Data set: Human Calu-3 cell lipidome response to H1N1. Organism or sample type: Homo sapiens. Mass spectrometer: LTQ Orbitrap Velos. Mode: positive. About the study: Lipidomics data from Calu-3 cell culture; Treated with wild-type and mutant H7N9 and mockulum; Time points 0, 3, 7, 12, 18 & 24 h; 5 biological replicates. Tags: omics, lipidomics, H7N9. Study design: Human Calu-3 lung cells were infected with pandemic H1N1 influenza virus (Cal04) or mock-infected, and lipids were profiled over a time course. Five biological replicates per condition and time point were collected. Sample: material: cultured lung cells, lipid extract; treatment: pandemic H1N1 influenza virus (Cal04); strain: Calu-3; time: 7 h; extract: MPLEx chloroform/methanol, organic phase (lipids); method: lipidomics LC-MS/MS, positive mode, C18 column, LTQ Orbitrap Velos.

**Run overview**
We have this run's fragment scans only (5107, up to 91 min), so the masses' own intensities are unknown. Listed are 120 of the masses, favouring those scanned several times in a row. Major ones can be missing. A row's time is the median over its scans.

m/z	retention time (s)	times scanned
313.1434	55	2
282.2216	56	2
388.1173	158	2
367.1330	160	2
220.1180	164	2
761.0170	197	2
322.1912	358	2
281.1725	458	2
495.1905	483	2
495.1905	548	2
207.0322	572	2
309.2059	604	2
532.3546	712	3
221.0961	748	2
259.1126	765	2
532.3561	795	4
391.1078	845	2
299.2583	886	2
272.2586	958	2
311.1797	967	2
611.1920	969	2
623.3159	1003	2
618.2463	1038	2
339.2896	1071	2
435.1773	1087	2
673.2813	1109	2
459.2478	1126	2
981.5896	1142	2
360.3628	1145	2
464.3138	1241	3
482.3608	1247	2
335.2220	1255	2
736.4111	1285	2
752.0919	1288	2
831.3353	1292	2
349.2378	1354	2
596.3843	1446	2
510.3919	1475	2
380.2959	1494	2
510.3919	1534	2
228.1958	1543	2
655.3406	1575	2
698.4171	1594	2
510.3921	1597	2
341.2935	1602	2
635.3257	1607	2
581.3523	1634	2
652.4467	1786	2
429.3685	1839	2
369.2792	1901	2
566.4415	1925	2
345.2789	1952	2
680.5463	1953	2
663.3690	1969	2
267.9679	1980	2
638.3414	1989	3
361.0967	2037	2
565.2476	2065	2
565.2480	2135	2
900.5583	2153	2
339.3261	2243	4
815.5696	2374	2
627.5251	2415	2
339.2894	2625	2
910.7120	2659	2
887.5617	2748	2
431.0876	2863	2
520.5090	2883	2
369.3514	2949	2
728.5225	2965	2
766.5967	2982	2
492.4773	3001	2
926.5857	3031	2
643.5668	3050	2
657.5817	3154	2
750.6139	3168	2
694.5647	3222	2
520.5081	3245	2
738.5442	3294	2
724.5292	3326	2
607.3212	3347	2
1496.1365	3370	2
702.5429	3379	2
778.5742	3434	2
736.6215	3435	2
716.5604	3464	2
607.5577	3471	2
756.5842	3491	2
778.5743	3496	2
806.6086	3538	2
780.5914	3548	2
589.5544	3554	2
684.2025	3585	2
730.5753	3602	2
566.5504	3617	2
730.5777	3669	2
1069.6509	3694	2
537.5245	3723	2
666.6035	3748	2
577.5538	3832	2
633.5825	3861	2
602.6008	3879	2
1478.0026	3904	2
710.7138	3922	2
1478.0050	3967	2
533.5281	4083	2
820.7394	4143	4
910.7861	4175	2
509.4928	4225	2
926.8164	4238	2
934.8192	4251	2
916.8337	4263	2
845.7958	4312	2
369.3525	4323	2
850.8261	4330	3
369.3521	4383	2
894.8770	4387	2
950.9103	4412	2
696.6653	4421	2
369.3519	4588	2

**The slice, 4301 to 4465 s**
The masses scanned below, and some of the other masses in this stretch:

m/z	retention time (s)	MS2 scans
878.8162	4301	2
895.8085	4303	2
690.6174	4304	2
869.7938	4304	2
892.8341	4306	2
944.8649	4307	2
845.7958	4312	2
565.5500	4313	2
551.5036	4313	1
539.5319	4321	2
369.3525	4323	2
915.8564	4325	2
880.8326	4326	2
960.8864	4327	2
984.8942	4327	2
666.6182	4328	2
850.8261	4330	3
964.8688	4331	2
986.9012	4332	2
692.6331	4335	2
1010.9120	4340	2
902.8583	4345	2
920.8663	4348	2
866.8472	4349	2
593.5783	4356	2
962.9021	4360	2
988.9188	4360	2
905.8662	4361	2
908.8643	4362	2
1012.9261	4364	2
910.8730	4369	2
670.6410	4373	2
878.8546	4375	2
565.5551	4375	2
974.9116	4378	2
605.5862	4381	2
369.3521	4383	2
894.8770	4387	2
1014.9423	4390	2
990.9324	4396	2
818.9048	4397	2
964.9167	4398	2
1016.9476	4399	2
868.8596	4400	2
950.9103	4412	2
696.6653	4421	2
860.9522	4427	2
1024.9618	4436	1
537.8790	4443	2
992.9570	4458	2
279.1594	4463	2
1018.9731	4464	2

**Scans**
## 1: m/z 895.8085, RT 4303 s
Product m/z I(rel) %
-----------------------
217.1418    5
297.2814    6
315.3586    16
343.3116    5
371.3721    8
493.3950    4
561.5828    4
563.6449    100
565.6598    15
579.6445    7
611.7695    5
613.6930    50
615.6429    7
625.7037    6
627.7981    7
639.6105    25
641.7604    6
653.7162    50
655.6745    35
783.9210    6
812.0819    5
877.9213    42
Best ion formula, uncertain: C54H107N2O7+. Another ion of the same compound would help confirm this.

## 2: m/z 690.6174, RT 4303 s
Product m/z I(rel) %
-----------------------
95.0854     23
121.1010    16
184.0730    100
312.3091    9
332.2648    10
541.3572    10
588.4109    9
Small ions: 121.1010 C9H13+, 95.0854 C7H11+.

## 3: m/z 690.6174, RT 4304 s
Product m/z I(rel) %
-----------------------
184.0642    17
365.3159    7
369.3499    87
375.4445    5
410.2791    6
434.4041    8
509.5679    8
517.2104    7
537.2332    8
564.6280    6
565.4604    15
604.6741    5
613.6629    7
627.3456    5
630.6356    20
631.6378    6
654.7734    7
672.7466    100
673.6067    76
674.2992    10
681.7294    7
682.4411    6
CE 20:4, C47H76O2, [M+NH4]+; cholesteryl ester by its class-specific fragments.
Peak formulas, by exact mass: 509.5679 = C35H73O+; 369.3499 = C27H45+

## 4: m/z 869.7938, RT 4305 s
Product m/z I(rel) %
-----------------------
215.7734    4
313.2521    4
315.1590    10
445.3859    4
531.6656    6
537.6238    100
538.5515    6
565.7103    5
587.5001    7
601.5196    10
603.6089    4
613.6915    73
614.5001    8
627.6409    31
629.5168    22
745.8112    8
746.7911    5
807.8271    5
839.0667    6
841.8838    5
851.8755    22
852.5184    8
The ion is C57H105O5+. This scan alone may not settle the call.

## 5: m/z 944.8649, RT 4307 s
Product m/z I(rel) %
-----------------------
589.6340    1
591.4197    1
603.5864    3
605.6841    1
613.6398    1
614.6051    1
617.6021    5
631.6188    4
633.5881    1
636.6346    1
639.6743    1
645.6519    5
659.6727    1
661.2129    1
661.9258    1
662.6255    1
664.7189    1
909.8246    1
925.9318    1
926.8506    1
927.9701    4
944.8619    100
Best ion formula, uncertain: C60H114NO6+.

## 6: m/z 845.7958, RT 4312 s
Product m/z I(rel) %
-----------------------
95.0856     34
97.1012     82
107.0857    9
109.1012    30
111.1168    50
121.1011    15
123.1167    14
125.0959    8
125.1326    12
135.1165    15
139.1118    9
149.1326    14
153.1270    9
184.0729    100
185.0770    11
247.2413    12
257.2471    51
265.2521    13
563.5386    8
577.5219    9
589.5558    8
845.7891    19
Small ions: 149.1326 C11H17+, 139.1118 C9H15O+, 135.1165 C10H15+, 125.1326 C9H17+, 125.0959 C8H13O+, 123.1167 C9H15+, 121.1011 C9H13+, 111.1168 C8H15+, 109.1012 C8H13+, 107.0857 C8H11+, 97.1012 C7H13+, 95.0856 C7H11+.

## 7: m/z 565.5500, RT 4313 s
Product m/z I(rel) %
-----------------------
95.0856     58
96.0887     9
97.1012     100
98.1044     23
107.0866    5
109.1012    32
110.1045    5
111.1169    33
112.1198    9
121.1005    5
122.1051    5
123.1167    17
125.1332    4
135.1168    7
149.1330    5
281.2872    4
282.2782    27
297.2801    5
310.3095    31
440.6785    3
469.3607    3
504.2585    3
Small ions: 135.1168 C10H15+, 123.1167 C9H15+, 121.1005 C9H13+, 111.1169 C8H15+, 109.1012 C8H13+, 97.1012 C7H13+, 95.0856 C7H11+.

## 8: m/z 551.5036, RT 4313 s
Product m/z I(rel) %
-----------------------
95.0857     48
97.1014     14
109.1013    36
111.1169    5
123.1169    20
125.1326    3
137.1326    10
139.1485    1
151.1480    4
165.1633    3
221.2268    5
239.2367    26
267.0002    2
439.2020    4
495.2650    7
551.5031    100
The ion is C35H67O4+.
Peak formulas, by exact mass: 551.5031 = C35H67O4+ precursor; 239.2367 = C16H31O+; 221.2268 = C16H29+; 165.1633 = C12H21+; 151.1480 = C11H19+; 137.1326 = C10H17+; 125.1326 = C9H17+; 123.1169 = C9H15+; 111.1169 = C8H15+; 109.1013 = C8H13+; 97.1014 = C7H13+; 95.0857 = C7H11+

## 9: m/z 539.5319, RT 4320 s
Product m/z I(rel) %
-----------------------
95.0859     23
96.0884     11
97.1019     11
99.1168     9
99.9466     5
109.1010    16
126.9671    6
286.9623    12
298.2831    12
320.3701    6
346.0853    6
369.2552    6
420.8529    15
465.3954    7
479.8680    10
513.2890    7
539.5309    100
Small ions: 109.1010 C8H13+, 99.1168 C7H15+, 97.1019 C7H13+, 95.0859 C7H11+.

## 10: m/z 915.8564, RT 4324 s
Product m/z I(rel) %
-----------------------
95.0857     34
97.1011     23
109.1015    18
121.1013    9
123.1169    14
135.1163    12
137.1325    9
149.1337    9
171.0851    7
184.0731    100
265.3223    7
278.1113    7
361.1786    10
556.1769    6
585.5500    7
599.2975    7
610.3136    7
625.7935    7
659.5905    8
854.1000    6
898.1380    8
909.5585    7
Small ions: 137.1325 C10H17+, 135.1163 C10H15+, 123.1169 C9H15+, 121.1013 C9H13+, 109.1015 C8H13+, 97.1011 C7H13+, 95.0857 C7H11+.

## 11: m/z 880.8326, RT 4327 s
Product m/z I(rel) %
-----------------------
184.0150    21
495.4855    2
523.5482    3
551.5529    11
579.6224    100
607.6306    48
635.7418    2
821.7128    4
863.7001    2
The ion is C55H110NO6+. This scan alone may not settle the call.

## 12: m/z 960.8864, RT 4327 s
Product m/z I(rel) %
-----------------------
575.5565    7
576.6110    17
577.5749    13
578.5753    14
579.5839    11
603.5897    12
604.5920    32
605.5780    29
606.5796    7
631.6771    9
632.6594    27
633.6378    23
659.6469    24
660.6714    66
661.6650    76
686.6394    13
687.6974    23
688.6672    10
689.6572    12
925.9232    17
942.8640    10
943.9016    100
Best ion formula, uncertain: C61H116NO6+. The selected precursor is its M+2 isotope peak.

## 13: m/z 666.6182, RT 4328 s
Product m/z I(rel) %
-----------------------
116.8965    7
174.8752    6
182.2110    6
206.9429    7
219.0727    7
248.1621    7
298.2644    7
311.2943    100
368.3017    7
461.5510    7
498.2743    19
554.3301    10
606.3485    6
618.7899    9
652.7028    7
Tentative formulas, best first: C45H80NO2+, score 0.10.

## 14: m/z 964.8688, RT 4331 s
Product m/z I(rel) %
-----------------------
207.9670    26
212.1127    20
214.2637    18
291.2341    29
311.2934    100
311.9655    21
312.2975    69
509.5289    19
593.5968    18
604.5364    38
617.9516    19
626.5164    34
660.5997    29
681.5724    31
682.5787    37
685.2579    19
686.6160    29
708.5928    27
Best ion formula, uncertain: C63H114NO5+. This scan alone may not settle the call.

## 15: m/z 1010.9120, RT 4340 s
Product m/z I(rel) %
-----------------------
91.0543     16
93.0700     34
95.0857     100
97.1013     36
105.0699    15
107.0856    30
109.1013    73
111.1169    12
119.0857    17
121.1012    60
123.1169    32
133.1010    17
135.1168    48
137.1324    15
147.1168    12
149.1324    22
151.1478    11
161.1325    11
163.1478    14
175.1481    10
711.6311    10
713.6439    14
C65H120NO6+; most likely C65H116O6 as [M+NH4]+. No structure assigned. Likely class: Glycerolipids.
Peak formulas, by exact mass: 713.6439 = C47H85O4+; 711.6311 = C47H83O4+; 175.1481 = C13H19+; 163.1478 = C12H19+; 161.1325 = C12H17+; 151.1478 = C11H19+; 149.1324 = C11H17+; 147.1168 = C11H15+; 137.1324 = C10H17+; 135.1168 = C10H15+; 133.1010 = C10H13+; 123.1169 = C9H15+; 121.1012 = C9H13+; 119.0857 = C9H11+; 111.1169 = C8H15+; 109.1013 = C8H13+; 107.0856 = C8H11+; 105.0699 = C8H9+; 97.1013 = C7H13+; 95.0857 = C7H11+; 93.0700 = C7H9+; 91.0543 = C7H7+

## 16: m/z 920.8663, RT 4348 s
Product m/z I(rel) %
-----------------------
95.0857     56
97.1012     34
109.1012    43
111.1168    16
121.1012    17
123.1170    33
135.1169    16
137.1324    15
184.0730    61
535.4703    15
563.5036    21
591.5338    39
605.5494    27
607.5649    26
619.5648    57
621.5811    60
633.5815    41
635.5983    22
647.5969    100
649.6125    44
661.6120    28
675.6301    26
Lipid: TG 55:1 (C58H110O6, [M+NH4]+).
Peak formulas, by exact mass: 675.6301 = C44H83O4+; 661.6120 = C43H81O4+; 649.6125 = C42H81O4+; 647.5969 = C42H79O4+; 635.5983 = C41H79O4+; 633.5815 = C41H77O4+; 621.5811 = C40H77O4+; 619.5648 = C40H75O4+; 607.5649 = C39H75O4+; 605.5494 = C39H73O4+; 591.5338 = C38H71O4+; 563.5036 = C36H67O4+; 535.4703 = C34H63O4+; 137.1324 = C10H17+; 135.1169 = C10H15+; 123.1170 = C9H15+; 121.1012 = C9H13+; 111.1168 = C8H15+; 109.1012 = C8H13+; 97.1012 = C7H13+; 95.0857 = C7H11+

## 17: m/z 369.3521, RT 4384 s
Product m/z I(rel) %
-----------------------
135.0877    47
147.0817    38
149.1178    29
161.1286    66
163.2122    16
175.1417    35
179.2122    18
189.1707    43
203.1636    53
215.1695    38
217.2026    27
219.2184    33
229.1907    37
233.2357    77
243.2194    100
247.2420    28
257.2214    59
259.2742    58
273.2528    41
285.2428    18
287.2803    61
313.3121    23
The ion is C27H45+. This scan alone may not settle the call. Much of the strong signal is not assigned to this ion.

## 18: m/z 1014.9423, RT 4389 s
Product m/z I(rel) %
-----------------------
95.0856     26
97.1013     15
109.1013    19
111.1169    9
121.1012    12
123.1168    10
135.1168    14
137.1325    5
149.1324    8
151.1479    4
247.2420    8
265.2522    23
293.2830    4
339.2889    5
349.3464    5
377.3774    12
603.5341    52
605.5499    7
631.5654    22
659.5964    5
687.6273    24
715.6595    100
Level 3: TG 62:3 | C65H120O6 | [M+NH4]+. Sum composition; the individual chains are not resolved.
Peak formulas, by exact mass: 715.6595 = C47H87O4+; 687.6273 = C45H83O4+; 659.5964 = C43H79O4+; 631.5654 = C41H75O4+; 605.5499 = C39H73O4+; 603.5341 = C39H71O4+; 377.3774 = C26H49O+; 349.3464 = C24H45O+; 339.2889 = C21H39O3+; 293.2830 = C20H37O+; 265.2522 = C18H33O+; 247.2420 = C18H31+; 151.1479 = C11H19+; 149.1324 = C11H17+; 137.1325 = C10H17+; 135.1168 = C10H15+; 123.1168 = C9H15+; 121.1012 = C9H13+; 111.1169 = C8H15+; 109.1013 = C8H13+; 97.1013 = C7H13+; 95.0856 = C7H11+

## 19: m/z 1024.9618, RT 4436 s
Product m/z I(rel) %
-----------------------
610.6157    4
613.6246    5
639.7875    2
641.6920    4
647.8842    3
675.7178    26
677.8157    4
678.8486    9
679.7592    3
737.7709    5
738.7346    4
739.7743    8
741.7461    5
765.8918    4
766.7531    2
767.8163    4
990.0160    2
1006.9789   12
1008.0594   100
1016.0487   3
Best ion formula, uncertain: C67H126NO5+. Another ion of the same compound would help confirm this. Much of the strong signal is not assigned to this ion.

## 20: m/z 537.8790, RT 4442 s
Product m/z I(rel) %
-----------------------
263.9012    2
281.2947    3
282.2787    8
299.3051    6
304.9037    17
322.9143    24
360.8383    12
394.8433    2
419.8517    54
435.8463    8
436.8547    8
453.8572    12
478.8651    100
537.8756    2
Reads as inorganic or metal-containing ion.

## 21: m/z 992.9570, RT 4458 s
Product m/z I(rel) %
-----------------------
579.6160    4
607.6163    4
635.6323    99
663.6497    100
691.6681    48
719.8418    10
The ion is C63H126NO6+. Likely class: Glycerolipids.
Peak formulas, by exact mass: 635.6323 = C42H83O3+

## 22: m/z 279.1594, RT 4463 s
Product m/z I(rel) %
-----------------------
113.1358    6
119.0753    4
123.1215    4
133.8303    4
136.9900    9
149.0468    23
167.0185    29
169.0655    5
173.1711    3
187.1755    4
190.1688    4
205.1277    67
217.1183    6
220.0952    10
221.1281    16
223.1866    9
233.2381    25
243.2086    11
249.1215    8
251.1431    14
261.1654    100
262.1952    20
The ion is C16H23O4+. This scan alone may not settle the call. Much of the strong signal is not assigned to this ion.

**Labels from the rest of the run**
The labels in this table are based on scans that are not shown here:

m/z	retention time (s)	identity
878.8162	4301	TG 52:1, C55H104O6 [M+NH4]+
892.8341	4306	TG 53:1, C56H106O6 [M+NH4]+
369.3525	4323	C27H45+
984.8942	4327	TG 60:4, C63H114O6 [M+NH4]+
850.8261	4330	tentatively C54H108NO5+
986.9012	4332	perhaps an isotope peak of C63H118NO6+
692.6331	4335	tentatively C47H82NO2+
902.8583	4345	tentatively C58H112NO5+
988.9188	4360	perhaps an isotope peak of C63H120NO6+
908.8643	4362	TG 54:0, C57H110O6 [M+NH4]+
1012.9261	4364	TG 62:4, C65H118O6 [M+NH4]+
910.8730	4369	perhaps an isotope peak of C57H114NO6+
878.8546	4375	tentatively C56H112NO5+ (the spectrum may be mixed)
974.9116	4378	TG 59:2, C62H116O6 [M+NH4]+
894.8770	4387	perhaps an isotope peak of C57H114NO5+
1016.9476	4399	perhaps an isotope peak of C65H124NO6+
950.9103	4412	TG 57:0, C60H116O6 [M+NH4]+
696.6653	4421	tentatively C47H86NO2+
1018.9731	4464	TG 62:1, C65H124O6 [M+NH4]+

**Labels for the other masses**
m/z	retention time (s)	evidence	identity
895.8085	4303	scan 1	tentatively C54H107N2O7+
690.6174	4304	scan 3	CE 20:4, C47H76O2 [M+NH4]+
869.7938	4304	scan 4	probably C57H105O5+
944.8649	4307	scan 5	tentatively C60H114NO6+
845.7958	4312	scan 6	unknown
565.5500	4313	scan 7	unknown
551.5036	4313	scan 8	C35H67O4+
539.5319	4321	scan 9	unknown
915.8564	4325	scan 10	unknown
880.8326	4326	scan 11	probably C55H110NO6+
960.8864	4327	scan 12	perhaps an isotope peak of C61H116NO6+
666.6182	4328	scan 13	unknown
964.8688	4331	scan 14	tentatively C63H114NO5+
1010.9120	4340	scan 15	probably C65H116O6 [M+NH4]+
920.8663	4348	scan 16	TG 55:1, C58H110O6 [M+NH4]+
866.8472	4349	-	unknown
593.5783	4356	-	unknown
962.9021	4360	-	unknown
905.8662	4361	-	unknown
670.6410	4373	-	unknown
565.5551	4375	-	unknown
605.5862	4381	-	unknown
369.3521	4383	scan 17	probably C27H45+ (the spectrum may be mixed)
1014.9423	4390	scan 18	TG 62:3, C65H120O6 [M+NH4]+
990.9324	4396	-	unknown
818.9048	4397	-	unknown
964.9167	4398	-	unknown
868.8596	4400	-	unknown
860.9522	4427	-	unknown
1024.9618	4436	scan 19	tentatively C67H126NO5+ (the spectrum may be mixed)
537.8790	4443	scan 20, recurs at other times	probably an inorganic or metal-containing ion (perhaps background, or a peak's tail)
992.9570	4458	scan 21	C63H126NO6+
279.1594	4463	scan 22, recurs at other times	probably C16H23O4+ (the spectrum may be mixed) (perhaps background, or a peak's tail)